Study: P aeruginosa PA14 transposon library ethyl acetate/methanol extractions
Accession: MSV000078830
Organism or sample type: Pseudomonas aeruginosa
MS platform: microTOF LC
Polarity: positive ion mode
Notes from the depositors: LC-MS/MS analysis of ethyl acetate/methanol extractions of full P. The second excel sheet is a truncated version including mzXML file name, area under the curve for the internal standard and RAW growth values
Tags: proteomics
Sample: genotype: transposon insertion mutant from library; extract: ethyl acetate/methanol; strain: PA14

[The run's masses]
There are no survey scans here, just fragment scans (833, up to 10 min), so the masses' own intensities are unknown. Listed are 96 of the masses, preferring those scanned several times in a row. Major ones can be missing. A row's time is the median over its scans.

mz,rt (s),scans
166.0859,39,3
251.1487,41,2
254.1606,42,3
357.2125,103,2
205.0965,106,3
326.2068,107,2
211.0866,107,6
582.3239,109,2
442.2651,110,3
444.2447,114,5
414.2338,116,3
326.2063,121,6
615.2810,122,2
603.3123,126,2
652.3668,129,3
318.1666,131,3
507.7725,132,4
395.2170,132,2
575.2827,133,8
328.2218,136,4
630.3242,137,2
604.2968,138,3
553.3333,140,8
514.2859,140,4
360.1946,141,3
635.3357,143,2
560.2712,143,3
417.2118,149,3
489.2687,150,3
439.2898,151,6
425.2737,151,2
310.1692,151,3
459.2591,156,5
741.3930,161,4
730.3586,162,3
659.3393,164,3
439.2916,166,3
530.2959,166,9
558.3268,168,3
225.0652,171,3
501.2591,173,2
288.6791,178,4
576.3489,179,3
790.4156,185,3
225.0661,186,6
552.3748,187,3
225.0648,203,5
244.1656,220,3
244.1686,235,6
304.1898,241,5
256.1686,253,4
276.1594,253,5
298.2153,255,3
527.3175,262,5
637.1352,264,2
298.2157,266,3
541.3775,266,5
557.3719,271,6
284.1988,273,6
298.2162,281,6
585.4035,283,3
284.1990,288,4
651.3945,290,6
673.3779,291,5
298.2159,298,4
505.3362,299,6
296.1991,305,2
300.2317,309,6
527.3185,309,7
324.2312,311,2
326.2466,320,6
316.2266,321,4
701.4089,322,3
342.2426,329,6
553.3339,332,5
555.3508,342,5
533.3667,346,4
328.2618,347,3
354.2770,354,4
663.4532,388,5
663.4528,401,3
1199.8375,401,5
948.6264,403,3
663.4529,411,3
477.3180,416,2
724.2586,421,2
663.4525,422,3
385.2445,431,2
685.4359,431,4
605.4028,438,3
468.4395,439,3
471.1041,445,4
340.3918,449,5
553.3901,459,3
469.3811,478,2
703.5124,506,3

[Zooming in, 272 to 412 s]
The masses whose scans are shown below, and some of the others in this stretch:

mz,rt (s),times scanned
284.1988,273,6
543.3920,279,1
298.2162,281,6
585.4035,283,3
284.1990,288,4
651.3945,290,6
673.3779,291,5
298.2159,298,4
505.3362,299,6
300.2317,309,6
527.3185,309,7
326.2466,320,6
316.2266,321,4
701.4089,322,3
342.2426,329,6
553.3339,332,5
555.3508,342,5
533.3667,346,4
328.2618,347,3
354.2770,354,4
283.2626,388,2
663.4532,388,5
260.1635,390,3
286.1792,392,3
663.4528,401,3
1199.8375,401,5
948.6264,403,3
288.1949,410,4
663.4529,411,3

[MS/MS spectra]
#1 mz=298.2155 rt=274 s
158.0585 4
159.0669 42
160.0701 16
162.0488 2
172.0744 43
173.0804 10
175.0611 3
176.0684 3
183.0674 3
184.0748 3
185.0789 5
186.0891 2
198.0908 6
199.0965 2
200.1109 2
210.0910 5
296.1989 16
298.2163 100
Tentatively CCCCCCCCC=CCc1cc(=O)c2ccccc2[nH]1 or a related isomer (C20H27NO, [M+H]+). Estimated probability 0.51. Class: Quinolines and derivatives.
Peak formulas, by exact mass:
158.0585 C10H8NO+
172.0744 C11H10NO+
184.0748 C12H10NO+
186.0891 C12H12NO+
198.0908 C13H12NO+
298.2163 C20H28NO+ precursor

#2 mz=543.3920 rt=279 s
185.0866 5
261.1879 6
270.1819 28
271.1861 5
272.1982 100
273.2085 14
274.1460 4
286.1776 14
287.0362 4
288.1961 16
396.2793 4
Best ion formula, uncertain: C36H51N2O2+. Estimated probability 0.82.
Peak formulas, by exact mass:
261.1879 C17H25O2+
270.1819 C18H24NO+
272.1982 C18H26NO+
286.1776 C18H24NO2+
288.1961 C18H26NO2+

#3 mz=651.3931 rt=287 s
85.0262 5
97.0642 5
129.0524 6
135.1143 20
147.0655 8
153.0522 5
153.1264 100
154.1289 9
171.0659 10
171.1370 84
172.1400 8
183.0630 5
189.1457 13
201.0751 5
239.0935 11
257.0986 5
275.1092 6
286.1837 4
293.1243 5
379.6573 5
Tentatively Rha-Rha-C10-C10, CCCCCCCC(CC(=O)O)OC(=O)CC(CCCCCCC)OC1OC(C)C(O)C(O)C1OC1OC(C)C(O)C(O)C1O or a related isomer (C32H58O13, [M+H]+). Estimated probability 0.60. Class: Fatty Acyls.
Peak formulas, by exact mass:
97.0642 C6H9O+
147.0655 C6H11O4+
153.1264 C10H17O+
171.0659 C8H11O4+
171.1370 C10H19O2+
183.0630 C9H11O4+
201.0751 C9H13O5+
239.0935 C12H15O5+
257.0986 C19H13O+
293.1243 C12H21O8+

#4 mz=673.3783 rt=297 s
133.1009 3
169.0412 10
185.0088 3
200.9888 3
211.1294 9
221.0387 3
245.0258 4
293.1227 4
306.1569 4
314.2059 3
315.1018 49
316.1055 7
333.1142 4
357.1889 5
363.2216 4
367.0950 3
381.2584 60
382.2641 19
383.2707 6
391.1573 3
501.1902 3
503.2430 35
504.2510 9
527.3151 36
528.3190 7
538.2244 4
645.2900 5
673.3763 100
Elutes with scan 3, and together they fit one molecule, C32H58O13, as [M+H]+ there and [M+Na]+ here. Tentatively Rha-Rha-C10-C10, CCCCCCCC(CC(=O)O)OC(=O)CC(CCCCCCC)OC1OC(C)C(O)C(O)C1OC1OC(C)C(O)C(O)C1O or a related isomer (C32H58O13, [M+Na]+). Estimated probability 0.64. Class: Fatty Acyls.
Peak formulas, by exact mass:
133.1009 C10H13+
185.0088 C7H5O6+
211.1294 C10H20NaO3+
381.2584 C20H38NaO5+
501.1902 C21H34NaO12+
527.3151 C26H48NaO9+
673.3763 C32H58NaO13+ precursor

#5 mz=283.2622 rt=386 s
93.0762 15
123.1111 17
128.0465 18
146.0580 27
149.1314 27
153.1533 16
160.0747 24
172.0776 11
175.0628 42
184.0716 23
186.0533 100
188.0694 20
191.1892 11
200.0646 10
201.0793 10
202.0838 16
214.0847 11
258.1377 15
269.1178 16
Best ion formula, uncertain: C18H35O2+. A better scan would help confirm this. Much of the strong signal is not assigned to this ion.

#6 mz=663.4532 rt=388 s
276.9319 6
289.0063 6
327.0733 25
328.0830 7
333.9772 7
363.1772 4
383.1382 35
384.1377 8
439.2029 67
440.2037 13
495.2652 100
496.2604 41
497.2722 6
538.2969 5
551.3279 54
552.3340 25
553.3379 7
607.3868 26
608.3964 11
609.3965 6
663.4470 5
[M+H]+ of C42H63O4P, probably Tris(2,4-di-tert-butylphenyl)phosphate, CC(C)(C)c1ccc(OP(=O)(Oc2ccc(C(C)(C)C)cc2C(C)(C)C)Oc2ccc(C(C)(C)C)cc2C(C)(C)C)c(C(C)(C)C)c1. Estimated probability 0.82. Class: Organic phosphoric acids and derivatives.
Possible structures for C42H63O4P [M+H]+ (probability):
Tris(2,4-di-tert-butylphenyl)phosphate, CC(C)(C)c1ccc(OP(=O)(Oc2ccc(C(C)(C)C)cc2C(C)(C)C)Oc2ccc(C(C)(C)C)cc2C(C)(C)C)c(C(C)(C)C)c1 (0.82)
other (0.18)
Peak formulas, by exact mass:
363.1772 C27H23O+
383.1382 C22H24O4P+
439.2029 C26H32O4P+
495.2652 C30H40O4P+
551.3279 C34H48O4P+
607.3868 C38H56O4P+ loss of C4H8
663.4470 C42H64O4P+ precursor

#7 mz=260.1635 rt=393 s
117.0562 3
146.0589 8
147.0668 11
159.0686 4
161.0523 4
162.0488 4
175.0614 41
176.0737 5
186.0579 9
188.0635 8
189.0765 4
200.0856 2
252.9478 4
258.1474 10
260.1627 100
Ion C16H22NO2+, likely [M+H]+ of C16H21NO2; structure open. Estimated probability 0.75.
Possible structures for C16H21NO2 [M+H]+ (probability):
2-heptyl-3-hydroxy-4(1H)-Quinolone, CCCCCCCc1nc2ccccc2c(O)c1O (0.17)
other (0.83)
Peak formulas, by exact mass:
146.0589 C9H8NO+
260.1627 C16H22NO2+ precursor

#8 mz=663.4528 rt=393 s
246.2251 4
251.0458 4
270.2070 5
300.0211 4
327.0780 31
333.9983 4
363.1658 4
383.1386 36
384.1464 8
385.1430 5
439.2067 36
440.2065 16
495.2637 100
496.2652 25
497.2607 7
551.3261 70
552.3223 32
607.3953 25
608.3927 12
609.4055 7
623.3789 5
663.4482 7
[M+H]+ of C42H63O4P; best candidate, uncertain: Tris(2,4-di-tert-butylphenyl)phosphate, CC(C)(C)c1ccc(OP(=O)(Oc2ccc(C(C)(C)C)cc2C(C)(C)C)Oc2ccc(C(C)(C)C)cc2C(C)(C)C)c(C(C)(C)C)c1. Estimated probability 0.52. Class: Organic phosphoric acids and derivatives.
Possible structures for C42H63O4P [M+H]+ (probability):
Tris(2,4-di-tert-butylphenyl)phosphate, CC(C)(C)c1ccc(OP(=O)(Oc2ccc(C(C)(C)C)cc2C(C)(C)C)Oc2ccc(C(C)(C)C)cc2C(C)(C)C)c(C(C)(C)C)c1 (0.52)
tris(3,4-ditert-butylphenyl) phosphate, CC(C)(C)c1ccc(OP(=O)(Oc2ccc(C(C)(C)C)c(C(C)(C)C)c2)Oc2ccc(C(C)(C)C)c(C(C)(C)C)c2)cc1C(C)(C)C (0.05)
tris[2,4-di(butan-2-yl)phenyl] phosphate, CCC(C)c1ccc(OP(=O)(Oc2ccc(C(C)CC)cc2C(C)CC)Oc2ccc(C(C)CC)cc2C(C)CC)c(C(C)CC)c1 (0.04)
tris(2,5-ditert-butylphenyl) phosphate, CC(C)(C)c1ccc(C(C)(C)C)c(OP(=O)(Oc2cc(C(C)(C)C)ccc2C(C)(C)C)Oc2cc(C(C)(C)C)ccc2C(C)(C)C)c1 (0.04)
other (0.35)
Peak formulas, by exact mass:
251.0458 C12H12O4P+
383.1386 C22H24O4P+
439.2067 C26H32O4P+
495.2637 C30H40O4P+
551.3261 C34H48O4P+
607.3953 C38H56O4P+ loss of C4H8
609.4055 C38H58O4P+ loss of C4H6
663.4482 C42H64O4P+ precursor

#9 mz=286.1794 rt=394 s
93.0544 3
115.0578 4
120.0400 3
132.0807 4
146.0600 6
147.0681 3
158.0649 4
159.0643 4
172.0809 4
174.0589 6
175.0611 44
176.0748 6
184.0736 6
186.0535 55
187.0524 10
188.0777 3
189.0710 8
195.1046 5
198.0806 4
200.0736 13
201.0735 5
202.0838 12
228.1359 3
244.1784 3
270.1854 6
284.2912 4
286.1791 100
Best ion formula, uncertain: C18H24NO2+. Estimated probability 0.58.
Possible structures for C18H23NO2 [M+H]+ (probability):
1-hydroxy-2-(non-1-en-1-yl)quinolin-4-one, CCCCCCCC=Cc1cc(=O)c2ccccc2n1O (0.38)
other (0.62)
Peak formulas, by exact mass:
132.0807 C9H10N+
146.0600 C9H8NO+
186.0535 C11H8NO2+
202.0838 C12H12NO2+ loss of C6H12
228.1359 C15H18NO+ loss of C3H6O
286.1791 C18H24NO2+ precursor

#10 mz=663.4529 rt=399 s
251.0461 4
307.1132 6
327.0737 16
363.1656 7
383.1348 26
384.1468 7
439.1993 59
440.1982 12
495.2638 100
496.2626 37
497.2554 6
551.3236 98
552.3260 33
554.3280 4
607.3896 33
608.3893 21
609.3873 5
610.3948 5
[M+H]+ of C42H63O4P, probably Tris(2,4-di-tert-butylphenyl)phosphate, CC(C)(C)c1ccc(OP(=O)(Oc2ccc(C(C)(C)C)cc2C(C)(C)C)Oc2ccc(C(C)(C)C)cc2C(C)(C)C)c(C(C)(C)C)c1. Estimated probability 0.83. Class: Organic phosphoric acids and derivatives.
Possible structures for C42H63O4P [M+H]+ (probability):
Tris(2,4-di-tert-butylphenyl)phosphate, CC(C)(C)c1ccc(OP(=O)(Oc2ccc(C(C)(C)C)cc2C(C)(C)C)Oc2ccc(C(C)(C)C)cc2C(C)(C)C)c(C(C)(C)C)c1 (0.83)
other (0.17)
Peak formulas, by exact mass:
307.1132 C23H15O+
439.1993 C26H32O4P+
495.2638 C30H40O4P+
551.3236 C34H48O4P+
607.3896 C38H56O4P+ loss of C4H8

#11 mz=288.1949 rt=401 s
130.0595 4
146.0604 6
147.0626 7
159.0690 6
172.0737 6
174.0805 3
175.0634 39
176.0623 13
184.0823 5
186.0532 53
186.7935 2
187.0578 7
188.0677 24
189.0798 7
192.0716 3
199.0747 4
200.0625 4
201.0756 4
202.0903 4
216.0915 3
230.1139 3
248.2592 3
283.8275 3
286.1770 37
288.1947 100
Best ion formula, uncertain: C18H26NO2+. A better scan would help confirm this.

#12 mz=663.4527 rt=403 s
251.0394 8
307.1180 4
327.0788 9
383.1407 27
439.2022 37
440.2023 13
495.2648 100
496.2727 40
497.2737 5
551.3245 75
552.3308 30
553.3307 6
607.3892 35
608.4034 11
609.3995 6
[M+H]+ of C42H63O4P, probably Tris(2,4-di-tert-butylphenyl)phosphate, CC(C)(C)c1ccc(OP(=O)(Oc2ccc(C(C)(C)C)cc2C(C)(C)C)Oc2ccc(C(C)(C)C)cc2C(C)(C)C)c(C(C)(C)C)c1. Estimated probability 0.82. Class: Organic phosphoric acids and derivatives.
Possible structures for C42H63O4P [M+H]+ (probability):
Tris(2,4-di-tert-butylphenyl)phosphate, CC(C)(C)c1ccc(OP(=O)(Oc2ccc(C(C)(C)C)cc2C(C)(C)C)Oc2ccc(C(C)(C)C)cc2C(C)(C)C)c(C(C)(C)C)c1 (0.82)
other (0.18)
Peak formulas, by exact mass:
383.1407 C22H24O4P+
439.2022 C26H32O4P+
495.2648 C30H40O4P+
551.3245 C34H48O4P+
607.3892 C38H56O4P+ loss of C4H8
609.3995 C38H58O4P+ loss of C4H6

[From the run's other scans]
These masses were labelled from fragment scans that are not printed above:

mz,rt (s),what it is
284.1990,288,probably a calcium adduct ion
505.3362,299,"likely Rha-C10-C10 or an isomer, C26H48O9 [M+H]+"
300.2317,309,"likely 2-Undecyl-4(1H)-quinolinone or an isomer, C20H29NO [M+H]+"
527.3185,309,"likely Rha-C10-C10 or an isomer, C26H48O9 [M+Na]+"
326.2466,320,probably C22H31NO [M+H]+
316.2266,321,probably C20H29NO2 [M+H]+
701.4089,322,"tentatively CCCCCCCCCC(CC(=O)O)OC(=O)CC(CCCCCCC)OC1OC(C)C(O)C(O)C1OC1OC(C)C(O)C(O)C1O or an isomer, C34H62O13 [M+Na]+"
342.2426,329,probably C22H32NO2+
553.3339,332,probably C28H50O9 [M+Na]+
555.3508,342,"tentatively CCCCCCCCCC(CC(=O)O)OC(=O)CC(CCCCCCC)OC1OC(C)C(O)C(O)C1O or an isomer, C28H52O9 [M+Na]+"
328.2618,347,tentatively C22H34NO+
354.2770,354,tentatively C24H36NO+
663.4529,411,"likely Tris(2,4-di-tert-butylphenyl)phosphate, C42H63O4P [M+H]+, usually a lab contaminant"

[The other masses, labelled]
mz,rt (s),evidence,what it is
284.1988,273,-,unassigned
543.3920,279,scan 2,tentatively C36H51N2O2+
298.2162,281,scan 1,"tentatively CCCCCCCCC=CCc1cc(=O)c2ccccc2[nH]1 or an isomer, C20H27NO [M+H]+"
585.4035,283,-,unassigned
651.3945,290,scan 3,"tentatively Rha-Rha-C10-C10 or an isomer, C32H58O13 [M+H]+"
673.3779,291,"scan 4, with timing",probably [M+Na]+ of the molecule that gives 651.3945 (tentatively Rha-Rha-C10-C10 or an isomer)
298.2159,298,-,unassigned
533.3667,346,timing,probably [M+H]+ of the molecule that gives 555.3508 (C28H52O9)
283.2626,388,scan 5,tentatively C18H35O2+ (the spectrum may be mixed)
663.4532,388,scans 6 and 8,"likely Tris(2,4-di-tert-butylphenyl)phosphate, C42H63O4P [M+H]+, usually a lab contaminant"
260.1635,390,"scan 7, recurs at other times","probably C16H21NO2 [M+H]+ (perhaps background, or a peak's tail)"
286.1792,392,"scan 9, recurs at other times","tentatively C18H24NO2+ (perhaps background, or a peak's tail)"
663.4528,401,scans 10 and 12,"likely Tris(2,4-di-tert-butylphenyl)phosphate, C42H63O4P [M+H]+, usually a lab contaminant"
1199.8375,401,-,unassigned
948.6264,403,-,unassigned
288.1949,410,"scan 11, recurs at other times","tentatively C18H26NO2+ (perhaps background, or a peak's tail)"

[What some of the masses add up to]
- At 290 s, 2 masses probably come from one molecule, tentatively Rha-Rha-C10-C10 or an isomer (C32H58O13): 651.3945 [M+H]+ and 673.3779 [M+Na]+.
- At 342 s, 2 masses probably come from one molecule, tentatively CCCCCCCCCC(CC(=O)O)OC(=O)CC(CCCCCCC)OC1OC(C)C(O)C(O)C1O or an isomer (C28H52O9): 555.3508 [M+Na]+ and 533.3667 [M+H]+.